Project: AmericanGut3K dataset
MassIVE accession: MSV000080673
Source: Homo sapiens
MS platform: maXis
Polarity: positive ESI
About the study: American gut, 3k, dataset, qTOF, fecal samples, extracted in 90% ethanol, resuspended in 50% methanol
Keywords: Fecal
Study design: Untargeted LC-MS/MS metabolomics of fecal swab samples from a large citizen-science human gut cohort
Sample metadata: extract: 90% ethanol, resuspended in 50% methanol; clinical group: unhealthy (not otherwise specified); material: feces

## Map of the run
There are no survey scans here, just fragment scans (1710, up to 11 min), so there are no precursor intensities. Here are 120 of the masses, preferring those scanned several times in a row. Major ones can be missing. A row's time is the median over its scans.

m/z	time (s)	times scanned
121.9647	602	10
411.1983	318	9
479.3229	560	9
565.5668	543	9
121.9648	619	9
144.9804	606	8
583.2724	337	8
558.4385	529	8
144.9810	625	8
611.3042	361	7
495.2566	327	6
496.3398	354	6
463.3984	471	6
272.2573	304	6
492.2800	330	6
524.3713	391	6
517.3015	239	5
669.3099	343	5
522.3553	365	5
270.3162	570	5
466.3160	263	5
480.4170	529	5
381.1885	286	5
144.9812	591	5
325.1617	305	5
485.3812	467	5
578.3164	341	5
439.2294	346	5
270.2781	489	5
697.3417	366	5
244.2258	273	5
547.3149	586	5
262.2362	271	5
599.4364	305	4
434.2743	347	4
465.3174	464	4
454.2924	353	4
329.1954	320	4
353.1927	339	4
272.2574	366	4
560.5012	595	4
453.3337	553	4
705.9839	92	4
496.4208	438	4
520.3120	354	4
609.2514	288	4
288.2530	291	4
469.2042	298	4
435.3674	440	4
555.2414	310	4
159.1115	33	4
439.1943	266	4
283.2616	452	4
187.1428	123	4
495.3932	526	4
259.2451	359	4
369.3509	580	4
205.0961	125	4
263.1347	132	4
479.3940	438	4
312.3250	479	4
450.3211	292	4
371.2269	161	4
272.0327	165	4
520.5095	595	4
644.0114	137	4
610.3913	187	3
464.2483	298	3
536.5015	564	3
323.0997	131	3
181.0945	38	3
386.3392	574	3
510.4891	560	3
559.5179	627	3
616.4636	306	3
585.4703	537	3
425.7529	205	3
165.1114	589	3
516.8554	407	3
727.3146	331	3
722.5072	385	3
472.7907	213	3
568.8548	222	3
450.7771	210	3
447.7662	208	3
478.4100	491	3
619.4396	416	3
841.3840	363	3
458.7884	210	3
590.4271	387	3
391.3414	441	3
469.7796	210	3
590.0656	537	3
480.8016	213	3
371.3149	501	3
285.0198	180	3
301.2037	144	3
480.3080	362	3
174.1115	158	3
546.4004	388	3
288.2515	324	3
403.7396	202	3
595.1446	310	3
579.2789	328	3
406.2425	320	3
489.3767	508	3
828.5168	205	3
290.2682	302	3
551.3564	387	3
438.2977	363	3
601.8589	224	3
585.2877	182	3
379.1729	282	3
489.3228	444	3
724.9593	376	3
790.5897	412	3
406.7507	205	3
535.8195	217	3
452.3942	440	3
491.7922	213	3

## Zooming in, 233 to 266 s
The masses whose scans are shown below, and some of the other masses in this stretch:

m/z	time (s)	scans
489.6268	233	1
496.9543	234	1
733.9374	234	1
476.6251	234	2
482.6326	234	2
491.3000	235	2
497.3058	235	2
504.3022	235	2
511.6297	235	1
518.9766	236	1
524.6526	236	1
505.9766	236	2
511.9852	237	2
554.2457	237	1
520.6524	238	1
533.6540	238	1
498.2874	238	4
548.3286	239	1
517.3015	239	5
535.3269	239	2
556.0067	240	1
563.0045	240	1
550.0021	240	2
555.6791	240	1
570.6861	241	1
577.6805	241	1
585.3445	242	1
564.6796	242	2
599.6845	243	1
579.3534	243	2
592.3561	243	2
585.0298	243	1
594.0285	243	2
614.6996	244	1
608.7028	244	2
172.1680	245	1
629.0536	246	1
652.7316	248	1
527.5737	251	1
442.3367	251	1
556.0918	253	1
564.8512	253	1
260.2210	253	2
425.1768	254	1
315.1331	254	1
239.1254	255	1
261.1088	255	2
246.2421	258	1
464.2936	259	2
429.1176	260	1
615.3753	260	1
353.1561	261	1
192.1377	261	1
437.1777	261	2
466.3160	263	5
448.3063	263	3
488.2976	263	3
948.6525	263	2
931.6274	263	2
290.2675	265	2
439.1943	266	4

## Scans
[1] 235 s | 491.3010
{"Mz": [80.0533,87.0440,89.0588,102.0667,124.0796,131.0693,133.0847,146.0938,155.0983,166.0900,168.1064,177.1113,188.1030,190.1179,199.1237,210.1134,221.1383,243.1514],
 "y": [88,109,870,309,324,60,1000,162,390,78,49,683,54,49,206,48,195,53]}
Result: Best ion formula, uncertain: C28H43O7+. This scan alone may not settle the call.
Peak assignments: 131.0693 C6H11O3+; 87.0440 C4H7O2+

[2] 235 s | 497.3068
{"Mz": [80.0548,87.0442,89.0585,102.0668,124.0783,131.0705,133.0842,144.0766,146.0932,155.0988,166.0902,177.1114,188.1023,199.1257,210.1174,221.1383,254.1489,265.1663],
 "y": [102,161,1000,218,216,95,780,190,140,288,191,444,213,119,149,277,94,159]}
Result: By mass alone: 131.0705 C6H11O3+, 89.0585 C4H9O2+, 87.0442 C4H7O2+. Possible markers: 89.0585 (polyethylene glycol unit). No confident formula. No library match.

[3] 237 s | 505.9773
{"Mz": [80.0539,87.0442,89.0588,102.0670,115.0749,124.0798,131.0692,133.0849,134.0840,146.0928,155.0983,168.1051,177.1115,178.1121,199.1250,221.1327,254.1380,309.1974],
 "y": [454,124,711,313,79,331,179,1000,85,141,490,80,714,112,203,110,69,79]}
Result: By mass alone: 89.0588 C4H9O2+, 87.0442 C4H7O2+. Possible markers: 89.0588 (polyethylene glycol unit). No confident formula. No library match.

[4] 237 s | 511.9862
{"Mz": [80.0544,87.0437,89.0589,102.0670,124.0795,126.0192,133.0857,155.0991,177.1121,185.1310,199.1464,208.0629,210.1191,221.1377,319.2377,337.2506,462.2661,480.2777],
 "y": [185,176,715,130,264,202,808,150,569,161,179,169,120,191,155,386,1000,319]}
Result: By mass alone: 126.0192 C5H4NO3+, 89.0589 C4H9O2+, 87.0437 C4H7O2+. Possible markers: 89.0589 (polyethylene glycol unit). No confident formula. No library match.

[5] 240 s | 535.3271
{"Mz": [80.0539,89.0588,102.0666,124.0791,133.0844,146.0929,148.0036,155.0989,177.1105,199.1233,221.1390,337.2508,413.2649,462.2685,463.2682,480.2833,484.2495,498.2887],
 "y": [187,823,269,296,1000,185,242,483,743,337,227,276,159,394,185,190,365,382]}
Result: Best ion formula, uncertain: C30H47O8+. This scan alone may not settle the call. Much of the strong signal is not assigned to this ion.

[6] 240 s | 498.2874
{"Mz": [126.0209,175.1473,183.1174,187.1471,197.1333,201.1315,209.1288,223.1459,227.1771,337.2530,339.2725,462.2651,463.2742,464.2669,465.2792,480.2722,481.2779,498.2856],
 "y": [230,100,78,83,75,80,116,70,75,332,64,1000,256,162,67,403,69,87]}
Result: [M+H-H2O]+ of C26H45NO7S; a weak lead is Taurocholic acid, CC(CCC(=O)NCCS(=O)(=O)O)C1CCC2C3C(O)CC4CC(O)CCC4(C)C3CC(O)C12C or something close to it.
Peak assignments: 498.2856 C26H44NO6S+ (precursor); 463.2742 C26H41NO4S+•; 462.2651 C26H40NO4S+ (2 H2O lost); 339.2725 C21H39OS+; 337.2530 C24H33O+; 201.1315 C11H21OS+; 197.1333 C15H17+; 187.1471 C14H19+; 183.1174 C14H15+; 175.1473 C13H19+; 126.0209 C2H8NO3S+

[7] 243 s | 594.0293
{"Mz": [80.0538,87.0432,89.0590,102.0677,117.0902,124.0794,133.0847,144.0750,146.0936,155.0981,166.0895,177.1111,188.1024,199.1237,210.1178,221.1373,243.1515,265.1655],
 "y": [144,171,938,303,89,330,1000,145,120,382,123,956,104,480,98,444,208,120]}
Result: By mass alone: 89.0590 C4H9O2+, 87.0432 C4H7O2+. Possible markers: 89.0590 (polyethylene glycol unit). No confident formula. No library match.

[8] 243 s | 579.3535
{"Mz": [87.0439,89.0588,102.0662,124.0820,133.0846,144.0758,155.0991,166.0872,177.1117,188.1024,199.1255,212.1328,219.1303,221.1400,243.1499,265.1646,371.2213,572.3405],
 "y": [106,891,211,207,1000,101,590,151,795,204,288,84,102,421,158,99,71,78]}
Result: Best ion formula, uncertain: C32H51O9+. This scan alone may not settle the call.

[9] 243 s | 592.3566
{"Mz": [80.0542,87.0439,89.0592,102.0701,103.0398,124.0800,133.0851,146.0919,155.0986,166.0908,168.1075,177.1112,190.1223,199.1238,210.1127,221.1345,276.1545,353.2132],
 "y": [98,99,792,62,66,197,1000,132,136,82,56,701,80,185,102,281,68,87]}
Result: By mass alone: 103.0398 C4H7O3+, 89.0592 C4H9O2+, 87.0439 C4H7O2+. Possible markers: 89.0592 (polyethylene glycol unit). No confident formula. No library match.

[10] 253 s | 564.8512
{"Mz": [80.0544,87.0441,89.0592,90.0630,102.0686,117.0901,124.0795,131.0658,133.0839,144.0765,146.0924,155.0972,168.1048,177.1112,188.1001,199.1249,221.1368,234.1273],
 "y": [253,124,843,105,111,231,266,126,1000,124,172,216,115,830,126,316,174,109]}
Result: By mass alone: 89.0592 C4H9O2+, 87.0441 C4H7O2+. Possible markers: 89.0592 (polyethylene glycol unit). No confident formula. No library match.

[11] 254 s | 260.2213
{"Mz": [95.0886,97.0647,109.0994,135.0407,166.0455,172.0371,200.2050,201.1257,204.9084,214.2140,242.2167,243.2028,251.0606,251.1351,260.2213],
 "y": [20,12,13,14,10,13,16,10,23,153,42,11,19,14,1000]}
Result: Best ion formula, uncertain: C14H30NO3+.

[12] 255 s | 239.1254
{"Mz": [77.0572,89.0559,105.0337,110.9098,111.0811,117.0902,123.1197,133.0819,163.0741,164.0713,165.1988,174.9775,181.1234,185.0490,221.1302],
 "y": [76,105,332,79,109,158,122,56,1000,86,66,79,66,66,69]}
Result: Best ion formula, uncertain: C11H20NaO4+.

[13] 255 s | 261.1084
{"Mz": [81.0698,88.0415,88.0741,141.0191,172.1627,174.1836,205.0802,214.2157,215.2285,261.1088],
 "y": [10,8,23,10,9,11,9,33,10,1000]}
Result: Best ion formula, uncertain: C13H18NaO4+. Another ion of the same compound would help confirm this.

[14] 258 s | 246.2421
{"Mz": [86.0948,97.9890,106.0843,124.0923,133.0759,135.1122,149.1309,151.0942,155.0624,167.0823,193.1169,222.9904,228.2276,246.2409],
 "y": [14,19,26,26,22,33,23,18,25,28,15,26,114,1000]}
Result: Best ion formula, uncertain: C14H32NO2+.

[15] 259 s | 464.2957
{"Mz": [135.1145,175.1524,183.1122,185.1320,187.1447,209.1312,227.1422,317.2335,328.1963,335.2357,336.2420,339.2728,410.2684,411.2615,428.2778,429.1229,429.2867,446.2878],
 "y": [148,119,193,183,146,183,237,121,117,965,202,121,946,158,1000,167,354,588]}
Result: No confident formula. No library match.

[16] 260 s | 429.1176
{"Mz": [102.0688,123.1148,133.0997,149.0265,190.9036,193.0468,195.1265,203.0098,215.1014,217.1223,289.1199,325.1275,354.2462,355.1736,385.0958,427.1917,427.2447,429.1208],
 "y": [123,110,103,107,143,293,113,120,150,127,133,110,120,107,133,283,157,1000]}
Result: No confident formula. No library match.

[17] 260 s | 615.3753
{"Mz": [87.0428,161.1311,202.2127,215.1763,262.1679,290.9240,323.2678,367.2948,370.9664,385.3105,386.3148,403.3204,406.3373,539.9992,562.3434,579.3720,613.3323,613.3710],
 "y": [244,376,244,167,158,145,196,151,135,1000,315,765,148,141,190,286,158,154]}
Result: Best ion formula, uncertain: C32H55O11+.

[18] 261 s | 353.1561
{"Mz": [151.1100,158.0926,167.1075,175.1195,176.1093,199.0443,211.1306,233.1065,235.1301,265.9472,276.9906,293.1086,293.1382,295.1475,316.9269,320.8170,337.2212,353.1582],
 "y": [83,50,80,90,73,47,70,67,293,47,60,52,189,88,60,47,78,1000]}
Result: Ion formula C16H26NaO7+; adduct and structure open. This scan alone may not settle the call.

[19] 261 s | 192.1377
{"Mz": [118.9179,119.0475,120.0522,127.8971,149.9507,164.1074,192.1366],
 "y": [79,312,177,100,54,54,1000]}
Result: Ion formula C12H18NO+; adduct and structure open. This scan alone may not settle the call.

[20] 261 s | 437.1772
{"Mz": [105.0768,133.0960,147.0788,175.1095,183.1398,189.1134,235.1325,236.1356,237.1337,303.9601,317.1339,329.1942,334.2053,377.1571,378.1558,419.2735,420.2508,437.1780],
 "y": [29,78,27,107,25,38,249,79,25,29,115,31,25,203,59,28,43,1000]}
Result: Best ion formula, uncertain: C20H30NaO9+.
Peak assignments: 437.1780 C20H30NaO9+ (precursor); 377.1571 C18H26NaO7+ (C2H4O2 lost); 317.1339 C16H22NaO5+; 237.1337 C10H21O6+; 235.1325 C14H19O3+; 175.1095 C10H16NaO+

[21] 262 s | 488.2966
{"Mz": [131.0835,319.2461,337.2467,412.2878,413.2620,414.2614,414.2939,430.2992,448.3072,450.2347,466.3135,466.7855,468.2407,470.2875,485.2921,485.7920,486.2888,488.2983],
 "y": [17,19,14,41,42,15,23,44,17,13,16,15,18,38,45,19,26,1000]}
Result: Best ion formula, uncertain: C26H43NNaO6+.

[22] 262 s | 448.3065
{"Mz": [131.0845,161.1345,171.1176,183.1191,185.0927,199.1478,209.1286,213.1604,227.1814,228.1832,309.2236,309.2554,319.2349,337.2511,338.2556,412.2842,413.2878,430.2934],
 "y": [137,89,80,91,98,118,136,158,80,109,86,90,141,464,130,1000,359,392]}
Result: [M+H-H2O]+ of C26H43NO6; best candidate, uncertain: glycocholic acid, CC(CCC(=O)NCC(=O)O)C1CCC2C3C(O)CC4CC(O)CCC4(C)C3CC(O)C12C. Likely class: Steroids and steroid derivatives.
Peak assignments: 430.2934 C26H40NO4+ (H2O lost); 412.2842 C26H38NO3+ (2 H2O lost); 337.2511 C24H33O+; 309.2554 C23H33+; 199.1478 C15H19+; 171.1176 C13H15+; 131.0845 C10H11+
Structure candidates, most likely first: glycocholic acid, CC(CCC(=O)NCC(=O)O)C1CCC2C3C(O)CC4CC(O)CCC4(C)C3CC(O)C12C as [M+H-H2O]+: 0.59; 7-oxo-glycolithocholate, CC(CCC(=O)NCC(=O)O)C1CCC2C3C(=O)CC4CC(O)CCC4(C)C3CCC12C as [M+H]+: 0.07; other: 0.34

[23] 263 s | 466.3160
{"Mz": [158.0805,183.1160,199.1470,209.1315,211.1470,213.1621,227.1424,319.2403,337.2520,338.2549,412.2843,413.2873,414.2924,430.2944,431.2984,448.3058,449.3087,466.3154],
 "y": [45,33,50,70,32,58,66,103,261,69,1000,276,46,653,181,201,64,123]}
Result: Appears at about the same time as scan 22, and together they fit one molecule, C26H43NO6, as [M+H-H2O]+ there and [M+H]+ here. Putatively glycocholic acid (C26H43NO6, [M+H]+): C(=O)(O)CNC(=O)CCC(C)C1CCC2C3C(O)CC4CC(O)CCC4(C)C3CC(O)C12C. Belongs to Lipids and lipid-like molecules / Steroids and steroid derivatives.
Peak assignments: 466.3154 C26H44NO6+ (precursor); 448.3058 C26H42NO5+ (H2O lost); 430.2944 C26H40NO4+ (2 H2O lost); 412.2843 C26H38NO3+ (3 H2O lost); 337.2520 C24H33O+; 319.2403 C24H31+; 227.1424 C16H19O+; 213.1621 C16H21+; 211.1470 C16H19+; 209.1315 C16H17+; 199.1470 C15H19+; 183.1160 C14H15+; 158.0805 C7H12NO3+ (*C(C)CCC(=O)NCC(=O)O)

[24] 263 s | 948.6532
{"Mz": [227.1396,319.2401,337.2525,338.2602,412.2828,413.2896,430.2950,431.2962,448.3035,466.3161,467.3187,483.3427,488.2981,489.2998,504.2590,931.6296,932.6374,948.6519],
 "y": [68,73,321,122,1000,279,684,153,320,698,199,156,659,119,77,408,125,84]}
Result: Comes out with scan 23, and together they fit one molecule, C26H43NO6, as [M+H]+ there and [2M+NH4]+ here. [2M+NH4]+ of C26H43NO6; a weak lead is glycocholic acid, CC(CCC(=O)NCC(=O)O)C1CCC2C3C(O)CC4CC(O)CCC4(C)C3CC(O)C12C or something close to it. Another ion of the same compound would help confirm this.
Peak assignments: 948.6519 C52H90N3O12+ (precursor); 504.2590 C27H38NO8+; 483.3427 C26H47N2O6+; 466.3161 C26H44NO6+; 430.2950 C26H40NO4+; 413.2896 C23H41O6+; 412.2828 C26H38NO3+; 337.2525 C24H33O+; 319.2401 C24H31+; 227.1396 C11H19N2O3+

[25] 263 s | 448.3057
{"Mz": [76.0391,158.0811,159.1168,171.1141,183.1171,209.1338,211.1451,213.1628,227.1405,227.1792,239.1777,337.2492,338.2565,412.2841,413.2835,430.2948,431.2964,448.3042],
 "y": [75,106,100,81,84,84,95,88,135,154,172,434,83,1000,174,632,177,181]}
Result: Elutes with scan 23, and the two masses fit one molecule, C26H43NO6, as [M+H]+ there and [M+H-H2O]+ here. [M+H-H2O]+ of C26H43NO6; best candidate, uncertain: glycocholic acid, CC(CCC(=O)NCC(=O)O)C1CCC2C3C(O)CC4CC(O)CCC4(C)C3CC(O)C12C. Likely class: Steroids and steroid derivatives.
Peak assignments: 448.3042 C26H42NO5+ (precursor); 430.2948 C26H40NO4+ (H2O lost); 412.2841 C26H38NO3+ (2 H2O lost); 239.1777 C18H23+; 227.1792 C17H23+; 213.1628 C16H21+; 183.1171 C14H15+; 159.1168 C12H15+; 158.0811 C7H12NO3+; 76.0391 C2H6NO2+
Structure candidates, most likely first: glycocholic acid, CC(CCC(=O)NCC(=O)O)C1CCC2C3C(O)CC4CC(O)CCC4(C)C3CC(O)C12C as [M+H-H2O]+: 0.61; 7-oxo-glycolithocholate, CC(CCC(=O)NCC(=O)O)C1CCC2C3C(=O)CC4CC(O)CCC4(C)C3CCC12C as [M+H]+: 0.07; other: 0.32

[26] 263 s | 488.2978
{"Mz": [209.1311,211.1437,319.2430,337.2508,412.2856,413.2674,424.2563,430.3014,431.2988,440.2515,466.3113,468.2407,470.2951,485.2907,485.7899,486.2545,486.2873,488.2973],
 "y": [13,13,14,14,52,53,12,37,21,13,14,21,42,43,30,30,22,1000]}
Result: Appears at about the same time as scan 23, and the two masses fit one molecule, C26H43NO6, as [M+H]+ there and [M+Na]+ here. That would make the ion C26H43NNaO6+.

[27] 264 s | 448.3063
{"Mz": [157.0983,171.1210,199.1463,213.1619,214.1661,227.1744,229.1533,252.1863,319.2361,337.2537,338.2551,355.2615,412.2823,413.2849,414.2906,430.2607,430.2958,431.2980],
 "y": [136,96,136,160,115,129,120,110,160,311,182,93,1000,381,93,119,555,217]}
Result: Comes out with scan 23, and together they fit one molecule, C26H43NO6, as [M+H]+ there and [M+H-H2O]+ here. [M+H-H2O]+ of C26H43NO6; a weak lead is glycocholic acid, CC(CCC(=O)NCC(=O)O)C1CCC2C3C(O)CC4CC(O)CCC4(C)C3CC(O)C12C or something close to it. This scan alone may not settle the call.
Peak assignments: 430.2958 C26H40NO4+ (H2O lost); 412.2823 C26H38NO3+ (2 H2O lost); 355.2615 C24H35O2+ (C2H7NO3 lost); 337.2537 C24H33O+; 252.1863 C19H24+•; 213.1619 C16H21+

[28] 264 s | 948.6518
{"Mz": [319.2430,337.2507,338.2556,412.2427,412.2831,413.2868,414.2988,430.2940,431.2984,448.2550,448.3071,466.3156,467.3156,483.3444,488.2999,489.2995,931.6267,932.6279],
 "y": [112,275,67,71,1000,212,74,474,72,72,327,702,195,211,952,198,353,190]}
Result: Elutes with scan 23, and the two masses fit one molecule, C26H43NO6, as [M+H]+ there and [2M+NH4]+ here. [2M+NH4]+ of C26H43NO6; a weak lead is glycocholic acid, CC(CCC(=O)NCC(=O)O)C1CCC2C3C(O)CC4CC(O)CCC4(C)C3CC(O)C12C or something close to it. Another ion of the same compound would help confirm this.
Peak assignments: 932.6279 C52H88N2O12+•; 931.6267 C52H87N2O12+ (NH3 lost); 488.2999 C28H42NO6+; 467.3156 C30H43O4+; 466.3156 C26H44NO6+; 448.2550 C21H38NO9+; 430.2940 C26H40NO4+; 414.2988 C26H40NO3+; 412.2831 C26H38NO3+; 412.2427 C20H34N3O6+; 337.2507 C24H33O+; 319.2430 C24H31+

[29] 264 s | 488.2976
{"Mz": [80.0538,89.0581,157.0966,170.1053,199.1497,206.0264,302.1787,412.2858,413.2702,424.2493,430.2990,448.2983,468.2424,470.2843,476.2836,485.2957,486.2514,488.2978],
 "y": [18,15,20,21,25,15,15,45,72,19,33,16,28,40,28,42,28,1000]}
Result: Elutes with scan 23, and the two masses fit one molecule, C26H43NO6, as [M+H]+ there and [M+Na]+ here. So this ion is probably C26H43NNaO6+.

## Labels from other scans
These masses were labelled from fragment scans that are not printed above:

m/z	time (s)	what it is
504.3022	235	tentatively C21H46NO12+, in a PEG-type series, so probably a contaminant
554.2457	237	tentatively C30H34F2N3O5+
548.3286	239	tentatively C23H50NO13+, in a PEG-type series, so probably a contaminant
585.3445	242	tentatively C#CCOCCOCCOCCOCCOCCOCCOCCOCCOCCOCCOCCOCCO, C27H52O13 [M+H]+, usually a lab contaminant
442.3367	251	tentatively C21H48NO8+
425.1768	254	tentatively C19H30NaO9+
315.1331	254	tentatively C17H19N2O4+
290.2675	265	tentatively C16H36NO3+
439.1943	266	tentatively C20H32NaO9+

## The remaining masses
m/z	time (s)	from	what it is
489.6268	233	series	probably an ethoxylated polymer, one of a series 44.026 Da apart in neutral mass
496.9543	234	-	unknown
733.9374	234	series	probably an ethoxylated polymer, one of a series 44.026 Da apart in neutral mass
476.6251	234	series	probably an ethoxylated polymer, one of a series 44.026 Da apart in neutral mass
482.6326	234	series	probably an ethoxylated polymer, one of a series 44.026 Da apart in neutral mass
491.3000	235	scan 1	tentatively C28H43O7+, in a PEG-type series, so probably a contaminant
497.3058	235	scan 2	unknown
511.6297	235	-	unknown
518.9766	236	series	probably an ethoxylated polymer, one of a series 44.026 Da apart in neutral mass
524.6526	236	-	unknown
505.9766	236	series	probably an ethoxylated polymer, one of a series 44.026 Da apart in neutral mass
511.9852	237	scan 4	unknown
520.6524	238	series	probably an ethoxylated polymer, one of a series 44.026 Da apart in neutral mass
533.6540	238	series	probably an ethoxylated polymer, one of a series 44.026 Da apart in neutral mass
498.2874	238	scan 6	tentatively Taurocholic acid or an isomer, C26H45NO7S [M+H-H2O]+
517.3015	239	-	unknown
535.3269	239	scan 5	tentatively C30H47O8+ (the spectrum may be mixed), in a PEG-type series, so probably a contaminant
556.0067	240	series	probably an ethoxylated polymer, one of a series 44.026 Da apart in neutral mass
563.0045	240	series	probably an ethoxylated polymer, one of a series 44.026 Da apart in neutral mass
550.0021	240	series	probably an ethoxylated polymer, one of a series 44.026 Da apart in neutral mass
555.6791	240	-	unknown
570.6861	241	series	probably an ethoxylated polymer, one of a series 44.026 Da apart in neutral mass
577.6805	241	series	probably an ethoxylated polymer, one of a series 44.026 Da apart in neutral mass
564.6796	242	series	probably an ethoxylated polymer, one of a series 44.026 Da apart in neutral mass
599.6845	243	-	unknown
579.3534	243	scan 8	tentatively C32H51O9+, in a PEG-type series, so probably a contaminant
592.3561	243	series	probably an ethoxylated polymer, one of a series 44.026 Da apart in neutral mass
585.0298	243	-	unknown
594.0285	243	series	probably an ethoxylated polymer, one of a series 44.026 Da apart in neutral mass
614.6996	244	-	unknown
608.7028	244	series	probably an ethoxylated polymer, one of a series 44.026 Da apart in neutral mass
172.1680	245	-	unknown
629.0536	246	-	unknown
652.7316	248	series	probably an ethoxylated polymer, one of a series 44.026 Da apart in neutral mass
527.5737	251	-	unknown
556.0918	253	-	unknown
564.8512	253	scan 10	unknown
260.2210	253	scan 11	tentatively C14H30NO3+
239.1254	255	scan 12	tentatively C11H20NaO4+
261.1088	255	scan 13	tentatively C13H18NaO4+
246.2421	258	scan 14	tentatively C14H32NO2+
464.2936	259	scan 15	unknown
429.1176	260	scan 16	unknown
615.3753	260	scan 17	tentatively C32H55O11+
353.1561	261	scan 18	probably C16H26NaO7+
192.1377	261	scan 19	probably C12H18NO+
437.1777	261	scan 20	tentatively C20H30NaO9+
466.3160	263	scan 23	putatively glycocholic acid, C26H43NO6 [M+H]+
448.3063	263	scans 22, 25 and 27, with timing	probably [M+H-H2O]+ of the molecule that gives 466.3160 (putatively glycocholic acid)
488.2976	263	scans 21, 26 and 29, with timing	probably [M+Na]+ of the molecule that gives 466.3160 (putatively glycocholic acid)
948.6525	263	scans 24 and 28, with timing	probably [2M+NH4]+ of the molecule that gives 466.3160 (putatively glycocholic acid)
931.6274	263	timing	probably [2M+H]+ of the molecule that gives 466.3160 (putatively glycocholic acid)

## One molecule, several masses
- At 263 s, 5 masses probably come from one molecule, putatively glycocholic acid (C26H43NO6): 466.3160 [M+H]+, 488.2976 [M+Na]+, 448.3063 [M+H-H2O]+, 931.6274 [2M+H]+ and 948.6525 [2M+NH4]+.